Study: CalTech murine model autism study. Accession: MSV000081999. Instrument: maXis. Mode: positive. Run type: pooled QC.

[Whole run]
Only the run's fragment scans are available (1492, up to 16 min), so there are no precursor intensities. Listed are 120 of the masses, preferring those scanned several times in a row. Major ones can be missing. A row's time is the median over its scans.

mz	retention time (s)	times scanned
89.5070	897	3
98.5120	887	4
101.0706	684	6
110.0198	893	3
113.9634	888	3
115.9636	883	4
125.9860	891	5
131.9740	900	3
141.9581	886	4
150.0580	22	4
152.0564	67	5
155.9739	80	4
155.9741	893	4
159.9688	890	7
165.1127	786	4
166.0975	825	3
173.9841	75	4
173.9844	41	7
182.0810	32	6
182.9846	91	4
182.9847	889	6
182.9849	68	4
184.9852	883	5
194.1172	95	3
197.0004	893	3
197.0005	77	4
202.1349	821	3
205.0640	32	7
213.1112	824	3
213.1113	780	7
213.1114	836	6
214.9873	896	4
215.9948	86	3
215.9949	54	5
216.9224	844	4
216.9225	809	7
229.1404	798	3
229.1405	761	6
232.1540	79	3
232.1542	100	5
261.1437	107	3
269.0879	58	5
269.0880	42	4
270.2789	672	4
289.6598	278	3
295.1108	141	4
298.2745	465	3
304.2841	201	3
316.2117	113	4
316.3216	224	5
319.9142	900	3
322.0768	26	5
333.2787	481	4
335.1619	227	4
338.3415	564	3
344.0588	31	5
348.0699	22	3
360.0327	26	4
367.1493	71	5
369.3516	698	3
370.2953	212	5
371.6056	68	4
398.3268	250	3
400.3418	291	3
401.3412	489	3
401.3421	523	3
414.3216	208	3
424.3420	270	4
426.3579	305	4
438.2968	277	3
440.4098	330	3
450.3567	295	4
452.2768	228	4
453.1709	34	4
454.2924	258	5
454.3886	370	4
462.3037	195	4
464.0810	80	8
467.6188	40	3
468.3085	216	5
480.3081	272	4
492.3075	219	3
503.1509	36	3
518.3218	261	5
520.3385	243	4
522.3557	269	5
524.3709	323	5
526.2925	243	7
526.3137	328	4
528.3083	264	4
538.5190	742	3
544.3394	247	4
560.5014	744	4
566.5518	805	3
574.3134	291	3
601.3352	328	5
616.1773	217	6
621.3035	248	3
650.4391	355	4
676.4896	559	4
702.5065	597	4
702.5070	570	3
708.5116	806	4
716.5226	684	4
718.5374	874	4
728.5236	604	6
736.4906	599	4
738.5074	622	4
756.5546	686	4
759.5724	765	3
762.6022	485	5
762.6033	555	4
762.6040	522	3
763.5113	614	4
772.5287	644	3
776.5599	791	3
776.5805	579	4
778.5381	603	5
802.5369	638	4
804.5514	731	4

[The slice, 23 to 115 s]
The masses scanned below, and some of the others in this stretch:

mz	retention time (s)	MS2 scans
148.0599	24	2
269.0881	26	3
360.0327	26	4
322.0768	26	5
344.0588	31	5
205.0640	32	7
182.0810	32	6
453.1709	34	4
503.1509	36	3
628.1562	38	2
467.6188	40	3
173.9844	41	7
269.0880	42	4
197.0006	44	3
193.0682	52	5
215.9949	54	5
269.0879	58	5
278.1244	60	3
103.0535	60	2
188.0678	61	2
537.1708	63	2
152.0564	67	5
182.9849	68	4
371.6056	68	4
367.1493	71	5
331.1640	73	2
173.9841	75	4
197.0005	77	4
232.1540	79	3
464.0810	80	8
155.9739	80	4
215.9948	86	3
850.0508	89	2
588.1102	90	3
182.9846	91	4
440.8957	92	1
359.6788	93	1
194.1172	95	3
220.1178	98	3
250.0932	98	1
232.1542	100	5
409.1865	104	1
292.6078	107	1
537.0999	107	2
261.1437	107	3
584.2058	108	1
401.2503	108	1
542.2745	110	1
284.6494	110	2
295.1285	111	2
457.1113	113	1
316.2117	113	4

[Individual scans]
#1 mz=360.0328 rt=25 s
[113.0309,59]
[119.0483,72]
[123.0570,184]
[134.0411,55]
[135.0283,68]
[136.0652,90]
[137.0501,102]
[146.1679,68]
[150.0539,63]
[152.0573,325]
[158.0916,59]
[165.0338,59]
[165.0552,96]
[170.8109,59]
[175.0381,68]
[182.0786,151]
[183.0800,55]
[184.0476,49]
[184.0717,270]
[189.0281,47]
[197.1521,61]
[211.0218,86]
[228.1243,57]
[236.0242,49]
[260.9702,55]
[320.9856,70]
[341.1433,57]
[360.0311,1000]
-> Low-mass fragments fit 158.0916 C6H12N3O2+. No confident formula. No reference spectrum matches.

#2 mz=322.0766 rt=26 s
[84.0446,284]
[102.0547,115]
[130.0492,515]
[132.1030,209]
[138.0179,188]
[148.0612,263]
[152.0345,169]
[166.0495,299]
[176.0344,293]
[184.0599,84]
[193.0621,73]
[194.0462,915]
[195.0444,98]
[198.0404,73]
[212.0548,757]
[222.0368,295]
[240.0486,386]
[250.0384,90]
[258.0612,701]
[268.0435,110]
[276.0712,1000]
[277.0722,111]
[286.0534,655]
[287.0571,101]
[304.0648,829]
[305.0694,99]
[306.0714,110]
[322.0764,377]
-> Fragments: 304.0648 C11H14NO9+, 276.0712 C10H14NO8+, 212.0548 C9H10NO5+. Ion C11H16NO10+, likely [M+H]+ of C11H15NO10; structure open. Likely class: Carboxylic acids and derivatives.
Structure candidates for C11H15NO10 [M+H]+, most likely first: O=C(O)CCC(NC(=O)CC(O)(CC(=O)O)C(=O)O)C(=O)O 0.37; O=C(O)CCC(NC(=O)C(O)(CC(=O)O)CC(=O)O)C(=O)O 0.11; NC(CCC(=O)O)C(=O)OC(CC(=O)O)(CC(=O)O)C(=O)O 0.06; none of these 0.46

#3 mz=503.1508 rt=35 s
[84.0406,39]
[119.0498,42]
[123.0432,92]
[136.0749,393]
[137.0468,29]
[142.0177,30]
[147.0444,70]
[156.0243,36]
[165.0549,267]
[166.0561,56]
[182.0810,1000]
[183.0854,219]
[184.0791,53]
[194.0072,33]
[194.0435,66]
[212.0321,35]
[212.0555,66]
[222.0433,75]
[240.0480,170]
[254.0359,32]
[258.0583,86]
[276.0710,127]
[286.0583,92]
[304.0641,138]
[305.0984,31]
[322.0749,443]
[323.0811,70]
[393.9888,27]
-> Peaks explained: 322.0749 C11H16NO10+, 304.0641 C11H14NO9+, 276.0710 C10H14NO8+, 182.0810 C9H12NO3+, 165.0549 C9H9O3+, 136.0749 C8H10NO+. Ion formula probably C20H27N2O13+.
Structure candidates for C20H26N2O13 [M+H]+, most likely first: O=C(O)CCC(NC(=O)C(O)C(O)C(O)C(O)C(=O)O)C(=O)NC(Cc1ccc(O)cc1)C(=O)O (in silico) 0.13; none of these 0.87

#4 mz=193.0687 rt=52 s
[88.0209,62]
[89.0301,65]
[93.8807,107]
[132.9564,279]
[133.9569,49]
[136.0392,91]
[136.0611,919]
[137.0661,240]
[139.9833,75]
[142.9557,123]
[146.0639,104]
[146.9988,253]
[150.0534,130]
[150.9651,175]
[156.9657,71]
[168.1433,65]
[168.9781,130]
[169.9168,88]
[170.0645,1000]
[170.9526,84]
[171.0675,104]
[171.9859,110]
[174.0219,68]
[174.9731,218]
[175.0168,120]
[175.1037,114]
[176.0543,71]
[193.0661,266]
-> Ion formula probably C10H10NO3+. The selected precursor is its M+1 isotope peak.

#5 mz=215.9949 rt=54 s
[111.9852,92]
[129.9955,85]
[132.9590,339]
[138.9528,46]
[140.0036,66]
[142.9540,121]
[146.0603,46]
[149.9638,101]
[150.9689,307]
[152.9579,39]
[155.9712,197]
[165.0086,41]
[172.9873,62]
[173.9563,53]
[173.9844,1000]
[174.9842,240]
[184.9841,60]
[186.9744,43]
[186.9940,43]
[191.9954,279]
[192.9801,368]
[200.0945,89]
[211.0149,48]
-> Reads as inorganic or metal-containing ion.

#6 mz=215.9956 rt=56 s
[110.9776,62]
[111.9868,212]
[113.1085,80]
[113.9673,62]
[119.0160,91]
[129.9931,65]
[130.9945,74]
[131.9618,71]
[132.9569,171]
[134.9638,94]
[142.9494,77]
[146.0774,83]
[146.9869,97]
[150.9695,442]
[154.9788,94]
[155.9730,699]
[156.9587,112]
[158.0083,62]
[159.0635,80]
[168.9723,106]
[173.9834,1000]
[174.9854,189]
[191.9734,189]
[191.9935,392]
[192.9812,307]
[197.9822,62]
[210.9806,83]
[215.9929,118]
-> Reads as inorganic or metal-containing ion.

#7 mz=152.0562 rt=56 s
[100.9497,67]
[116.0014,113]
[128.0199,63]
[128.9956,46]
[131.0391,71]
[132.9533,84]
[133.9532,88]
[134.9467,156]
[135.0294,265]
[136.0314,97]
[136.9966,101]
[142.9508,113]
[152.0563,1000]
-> Neutral losses: NH3 to 135.0294. Composition C5H6N5O+; not identified further. A better scan would help confirm this.

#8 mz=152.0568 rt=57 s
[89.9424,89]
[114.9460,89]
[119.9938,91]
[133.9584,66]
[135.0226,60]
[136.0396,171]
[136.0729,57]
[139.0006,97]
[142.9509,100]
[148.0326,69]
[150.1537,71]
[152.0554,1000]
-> Ion formula probably C5H6N5O+. A better scan would help confirm this.

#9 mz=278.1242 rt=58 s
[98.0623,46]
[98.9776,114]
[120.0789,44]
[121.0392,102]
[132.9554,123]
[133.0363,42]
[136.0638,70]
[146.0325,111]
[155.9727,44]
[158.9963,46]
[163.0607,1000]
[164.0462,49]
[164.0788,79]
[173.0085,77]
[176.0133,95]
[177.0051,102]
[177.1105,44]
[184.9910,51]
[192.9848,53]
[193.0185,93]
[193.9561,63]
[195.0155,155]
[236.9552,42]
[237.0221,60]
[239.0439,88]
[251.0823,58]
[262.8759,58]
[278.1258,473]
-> Fragment formulas: 163.0607 C7H7N4O+, 121.0392 C6H5N2O+. [M+H]+ of C12H15N5O3; best candidate, uncertain: Queuine, Nc1nc2[nH]cc(CNC3C=CC(O)C3O)c2c(=O)[nH]1. Likely class: Pyrrolopyrimidines.
Structure candidates for C12H15N5O3 [M+H]+, most likely first: Queuine, Nc1nc2[nH]cc(CNC3C=CC(O)C3O)c2c(=O)[nH]1 0.56; none of these 0.44

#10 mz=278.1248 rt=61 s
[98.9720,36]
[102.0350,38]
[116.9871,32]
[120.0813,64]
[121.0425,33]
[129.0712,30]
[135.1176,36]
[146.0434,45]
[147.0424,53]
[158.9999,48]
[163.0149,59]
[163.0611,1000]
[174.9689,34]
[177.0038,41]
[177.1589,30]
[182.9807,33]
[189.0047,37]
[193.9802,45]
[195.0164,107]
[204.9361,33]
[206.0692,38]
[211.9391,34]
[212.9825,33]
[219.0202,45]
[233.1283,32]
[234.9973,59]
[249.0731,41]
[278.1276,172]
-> Assigned product ions: 163.0611 C7H7N4O+, 120.0813 C8H10N+. [M+H]+ of C12H15N5O3; best candidate, uncertain: Queuine, Nc1nc2[nH]cc(CNC3C=CC(O)C3O)c2c(=O)[nH]1. Likely class: Pyrrolopyrimidines.
Structure candidates for C12H15N5O3 [M+H]+, most likely first: Queuine, Nc1nc2[nH]cc(CNC3C=CC(O)C3O)c2c(=O)[nH]1 0.56; none of these 0.44

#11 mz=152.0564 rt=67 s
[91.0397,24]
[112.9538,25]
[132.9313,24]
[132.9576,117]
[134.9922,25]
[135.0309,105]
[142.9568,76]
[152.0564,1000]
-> Neutral losses: NH3 to 135.0309. Composition C5H6N5O+; not identified further. A better scan would help confirm this.

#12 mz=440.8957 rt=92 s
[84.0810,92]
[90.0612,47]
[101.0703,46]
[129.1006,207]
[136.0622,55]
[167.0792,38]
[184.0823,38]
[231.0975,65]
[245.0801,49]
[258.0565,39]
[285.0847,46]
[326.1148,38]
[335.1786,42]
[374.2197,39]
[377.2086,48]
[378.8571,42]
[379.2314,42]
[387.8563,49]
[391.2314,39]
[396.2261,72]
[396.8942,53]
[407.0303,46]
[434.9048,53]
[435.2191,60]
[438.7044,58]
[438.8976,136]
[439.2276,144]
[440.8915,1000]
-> Low-mass fragments fit 101.0703 C4H9N2O+, 84.0810 C5H10N+. Commonly read as 84.0810 (lysine or pipecolate immonium), though other structures fit. No confident formula. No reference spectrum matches.

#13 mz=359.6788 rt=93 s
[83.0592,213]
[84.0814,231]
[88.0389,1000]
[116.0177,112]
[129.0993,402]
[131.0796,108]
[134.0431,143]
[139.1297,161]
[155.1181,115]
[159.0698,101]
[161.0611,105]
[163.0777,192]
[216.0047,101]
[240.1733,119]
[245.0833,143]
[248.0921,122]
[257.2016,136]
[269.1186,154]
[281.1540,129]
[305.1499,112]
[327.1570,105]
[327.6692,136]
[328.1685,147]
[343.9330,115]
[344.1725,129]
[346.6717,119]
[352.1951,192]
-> Low-mass fragments fit 155.1181 C8H15N2O+, 88.0389 C3H6NO2+, 84.0814 C5H10N+. Commonly read as 84.0814 (lysine or pipecolate immonium), though other structures fit. No confident formula. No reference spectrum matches.

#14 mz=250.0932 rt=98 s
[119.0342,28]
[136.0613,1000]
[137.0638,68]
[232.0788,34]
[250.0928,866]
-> Composition C10H12N5O3+; not identified further.

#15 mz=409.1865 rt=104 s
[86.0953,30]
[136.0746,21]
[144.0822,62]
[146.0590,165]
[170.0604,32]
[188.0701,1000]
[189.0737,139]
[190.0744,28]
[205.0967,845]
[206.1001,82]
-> Peaks explained: 205.0967 C11H13N2O2+, 188.0701 C11H10NO2+, 146.0590 C9H8NO+. Composition C22H25N4O4+; not identified further. Likely class: Indoles and derivatives.

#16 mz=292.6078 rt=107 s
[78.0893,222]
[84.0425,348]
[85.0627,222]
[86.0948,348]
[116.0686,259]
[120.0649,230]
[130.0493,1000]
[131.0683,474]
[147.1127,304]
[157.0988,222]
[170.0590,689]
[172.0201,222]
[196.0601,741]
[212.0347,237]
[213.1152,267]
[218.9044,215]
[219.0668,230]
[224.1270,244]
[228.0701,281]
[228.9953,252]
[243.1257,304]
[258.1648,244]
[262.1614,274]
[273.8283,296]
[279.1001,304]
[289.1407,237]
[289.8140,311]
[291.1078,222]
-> No confident formula. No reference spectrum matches.

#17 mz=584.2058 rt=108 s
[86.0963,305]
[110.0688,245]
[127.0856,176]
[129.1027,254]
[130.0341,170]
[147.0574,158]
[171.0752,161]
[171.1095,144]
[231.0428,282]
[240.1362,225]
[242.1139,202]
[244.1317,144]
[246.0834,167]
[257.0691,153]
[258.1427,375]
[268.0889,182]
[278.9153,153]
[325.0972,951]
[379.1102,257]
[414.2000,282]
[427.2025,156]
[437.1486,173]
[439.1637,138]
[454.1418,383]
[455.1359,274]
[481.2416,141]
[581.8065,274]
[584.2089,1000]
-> Low-mass fragments fit 171.0752 C7H11N2O3+, 129.1027 C6H13N2O+, 86.0963 C5H12N+. Commonly read as 86.0963 (leucine or isoleucine immonium), though other structures fit. No confident formula. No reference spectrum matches.

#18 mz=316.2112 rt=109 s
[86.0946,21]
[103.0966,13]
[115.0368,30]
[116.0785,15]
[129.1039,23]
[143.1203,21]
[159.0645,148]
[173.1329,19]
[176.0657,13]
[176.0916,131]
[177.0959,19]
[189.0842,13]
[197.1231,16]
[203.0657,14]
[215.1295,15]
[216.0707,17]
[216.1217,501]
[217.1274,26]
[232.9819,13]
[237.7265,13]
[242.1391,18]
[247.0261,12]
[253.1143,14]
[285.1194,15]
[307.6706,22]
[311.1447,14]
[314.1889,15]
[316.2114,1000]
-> Ion C16H30NO5+, likely [M+H]+ of C16H29NO5; structure open. A better scan would help confirm this.
Structure candidates for C16H29NO5 [M+H]+, most likely first: COC(=O)CCC(=O)OCCN1C(C)(C)CC(O)CC1(C)C 0.28; C=C(CC(=O)OC)OOCCN1C(C)(C)CC(O)CC1(C)C 0.15; none of these 0.57

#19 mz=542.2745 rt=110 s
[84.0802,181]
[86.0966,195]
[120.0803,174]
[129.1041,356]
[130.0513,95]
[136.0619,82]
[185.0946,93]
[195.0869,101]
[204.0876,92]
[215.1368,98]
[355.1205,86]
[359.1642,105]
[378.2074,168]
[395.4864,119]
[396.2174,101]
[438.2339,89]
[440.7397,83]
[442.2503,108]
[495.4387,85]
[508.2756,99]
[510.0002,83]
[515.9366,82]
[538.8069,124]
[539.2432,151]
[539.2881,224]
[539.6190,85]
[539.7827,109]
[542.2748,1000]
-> Neutral losses: C6H10O4 to 396.2174. Low-mass fragments fit 120.0803 C8H10N+, 86.0966 C5H12N+, 84.0802 C5H10N+. Commonly read as 120.0803 (phenylalanine immonium), 86.0966 (leucine or isoleucine immonium), 84.0802 (lysine or pipecolate immonium), though other structures fit. No confident formula. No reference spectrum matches.

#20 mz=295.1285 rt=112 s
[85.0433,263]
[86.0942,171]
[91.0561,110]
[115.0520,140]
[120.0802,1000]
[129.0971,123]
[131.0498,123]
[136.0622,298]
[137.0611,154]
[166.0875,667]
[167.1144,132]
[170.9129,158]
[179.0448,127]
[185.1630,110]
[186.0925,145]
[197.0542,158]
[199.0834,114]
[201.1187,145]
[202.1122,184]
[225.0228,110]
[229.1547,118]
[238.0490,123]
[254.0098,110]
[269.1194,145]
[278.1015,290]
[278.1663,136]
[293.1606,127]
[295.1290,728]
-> Neutral losses: NH3 to 278.1015. Assigned ions: 278.1015 C14H16NO5+, 197.0542 C8H9N2O4+, 179.0448 C8H7N2O3+, 131.0498 C9H7O+, 120.0802 C8H10N+. [M+H]+ of C14H18N2O5; best candidate, uncertain: Glutamylphenylalanine, NC(CCC(=O)NC(Cc1ccccc1)C(=O)O)C(=O)O.

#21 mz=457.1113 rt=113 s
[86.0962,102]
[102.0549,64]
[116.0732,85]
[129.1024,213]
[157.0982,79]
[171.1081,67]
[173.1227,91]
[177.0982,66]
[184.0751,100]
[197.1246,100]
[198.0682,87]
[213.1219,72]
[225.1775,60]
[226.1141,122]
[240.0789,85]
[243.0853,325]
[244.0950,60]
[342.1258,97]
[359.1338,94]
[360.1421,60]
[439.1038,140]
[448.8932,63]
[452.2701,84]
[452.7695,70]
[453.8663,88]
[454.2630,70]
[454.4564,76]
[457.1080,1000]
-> Neutral losses: H3PO4 to 359.1338. Assigned product ions: 359.1338 C17H19N4O5+, 184.0751 C12H10NO+, 129.1024 C6H13N2O+, 86.0962 C5H12N+. [M+H]+ of C17H21N4O9P; best candidate, uncertain: flavin mononucleotide, Cc1cc2nc3c(O)nc(=O)nc-3n(CC(O)C(O)C(O)COP(=O)(O)O)c2cc1C.

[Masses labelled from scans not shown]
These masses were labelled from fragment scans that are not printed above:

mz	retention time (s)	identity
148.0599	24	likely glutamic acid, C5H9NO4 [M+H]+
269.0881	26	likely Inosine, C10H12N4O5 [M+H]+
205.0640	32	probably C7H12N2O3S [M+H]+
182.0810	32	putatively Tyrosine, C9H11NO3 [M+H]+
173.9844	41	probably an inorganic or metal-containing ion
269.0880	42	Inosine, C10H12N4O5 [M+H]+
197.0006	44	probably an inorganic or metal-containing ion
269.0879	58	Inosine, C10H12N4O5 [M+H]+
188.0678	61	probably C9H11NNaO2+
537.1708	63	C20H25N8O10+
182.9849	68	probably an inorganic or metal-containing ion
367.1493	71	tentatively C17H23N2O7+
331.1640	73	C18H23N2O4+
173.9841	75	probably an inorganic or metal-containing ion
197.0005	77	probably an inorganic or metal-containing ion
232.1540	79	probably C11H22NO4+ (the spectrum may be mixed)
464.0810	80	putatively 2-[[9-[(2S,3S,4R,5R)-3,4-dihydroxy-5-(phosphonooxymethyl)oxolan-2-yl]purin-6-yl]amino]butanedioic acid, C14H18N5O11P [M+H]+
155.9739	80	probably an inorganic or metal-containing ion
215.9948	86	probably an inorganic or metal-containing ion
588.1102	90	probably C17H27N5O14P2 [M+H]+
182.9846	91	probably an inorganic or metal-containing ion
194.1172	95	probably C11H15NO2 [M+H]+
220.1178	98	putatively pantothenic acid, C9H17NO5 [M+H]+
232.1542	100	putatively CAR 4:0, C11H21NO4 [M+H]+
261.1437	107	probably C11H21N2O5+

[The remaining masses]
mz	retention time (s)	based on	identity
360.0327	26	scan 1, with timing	probably [M+K]+ of the molecule that gives 322.0768 (C11H15NO10)
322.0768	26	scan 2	probably C11H15NO10 [M+H]+
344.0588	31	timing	probably [M+Na]+ of the molecule that gives 322.0768 (C11H15NO10)
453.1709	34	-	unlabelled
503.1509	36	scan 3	tentatively C20H27N2O13+
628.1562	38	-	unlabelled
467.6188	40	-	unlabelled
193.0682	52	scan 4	perhaps an isotope peak of C10H10NO3+
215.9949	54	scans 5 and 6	probably an inorganic or metal-containing ion
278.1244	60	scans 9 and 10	tentatively Queuine, C12H15N5O3 [M+H]+
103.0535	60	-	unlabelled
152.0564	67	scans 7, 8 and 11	probably C5H6N5O+
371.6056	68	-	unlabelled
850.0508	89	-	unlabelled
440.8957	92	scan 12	unlabelled
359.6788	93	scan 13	unlabelled
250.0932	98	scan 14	C10H12N5O3+
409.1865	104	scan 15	C22H25N4O4+
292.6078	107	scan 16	unlabelled
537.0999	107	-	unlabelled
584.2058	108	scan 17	unlabelled
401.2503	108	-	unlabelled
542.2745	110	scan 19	unlabelled
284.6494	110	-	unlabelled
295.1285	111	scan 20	tentatively Glutamylphenylalanine, C14H18N2O5 [M+H]+
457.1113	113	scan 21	tentatively flavin mononucleotide, C17H21N4O9P [M+H]+
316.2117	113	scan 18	probably C16H29NO5 [M+H]+

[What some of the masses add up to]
- At 26 s, 3 masses probably come from one molecule, C11H15NO10: 322.0768 [M+H]+, 344.0588 [M+Na]+ and 360.0327 [M+K]+.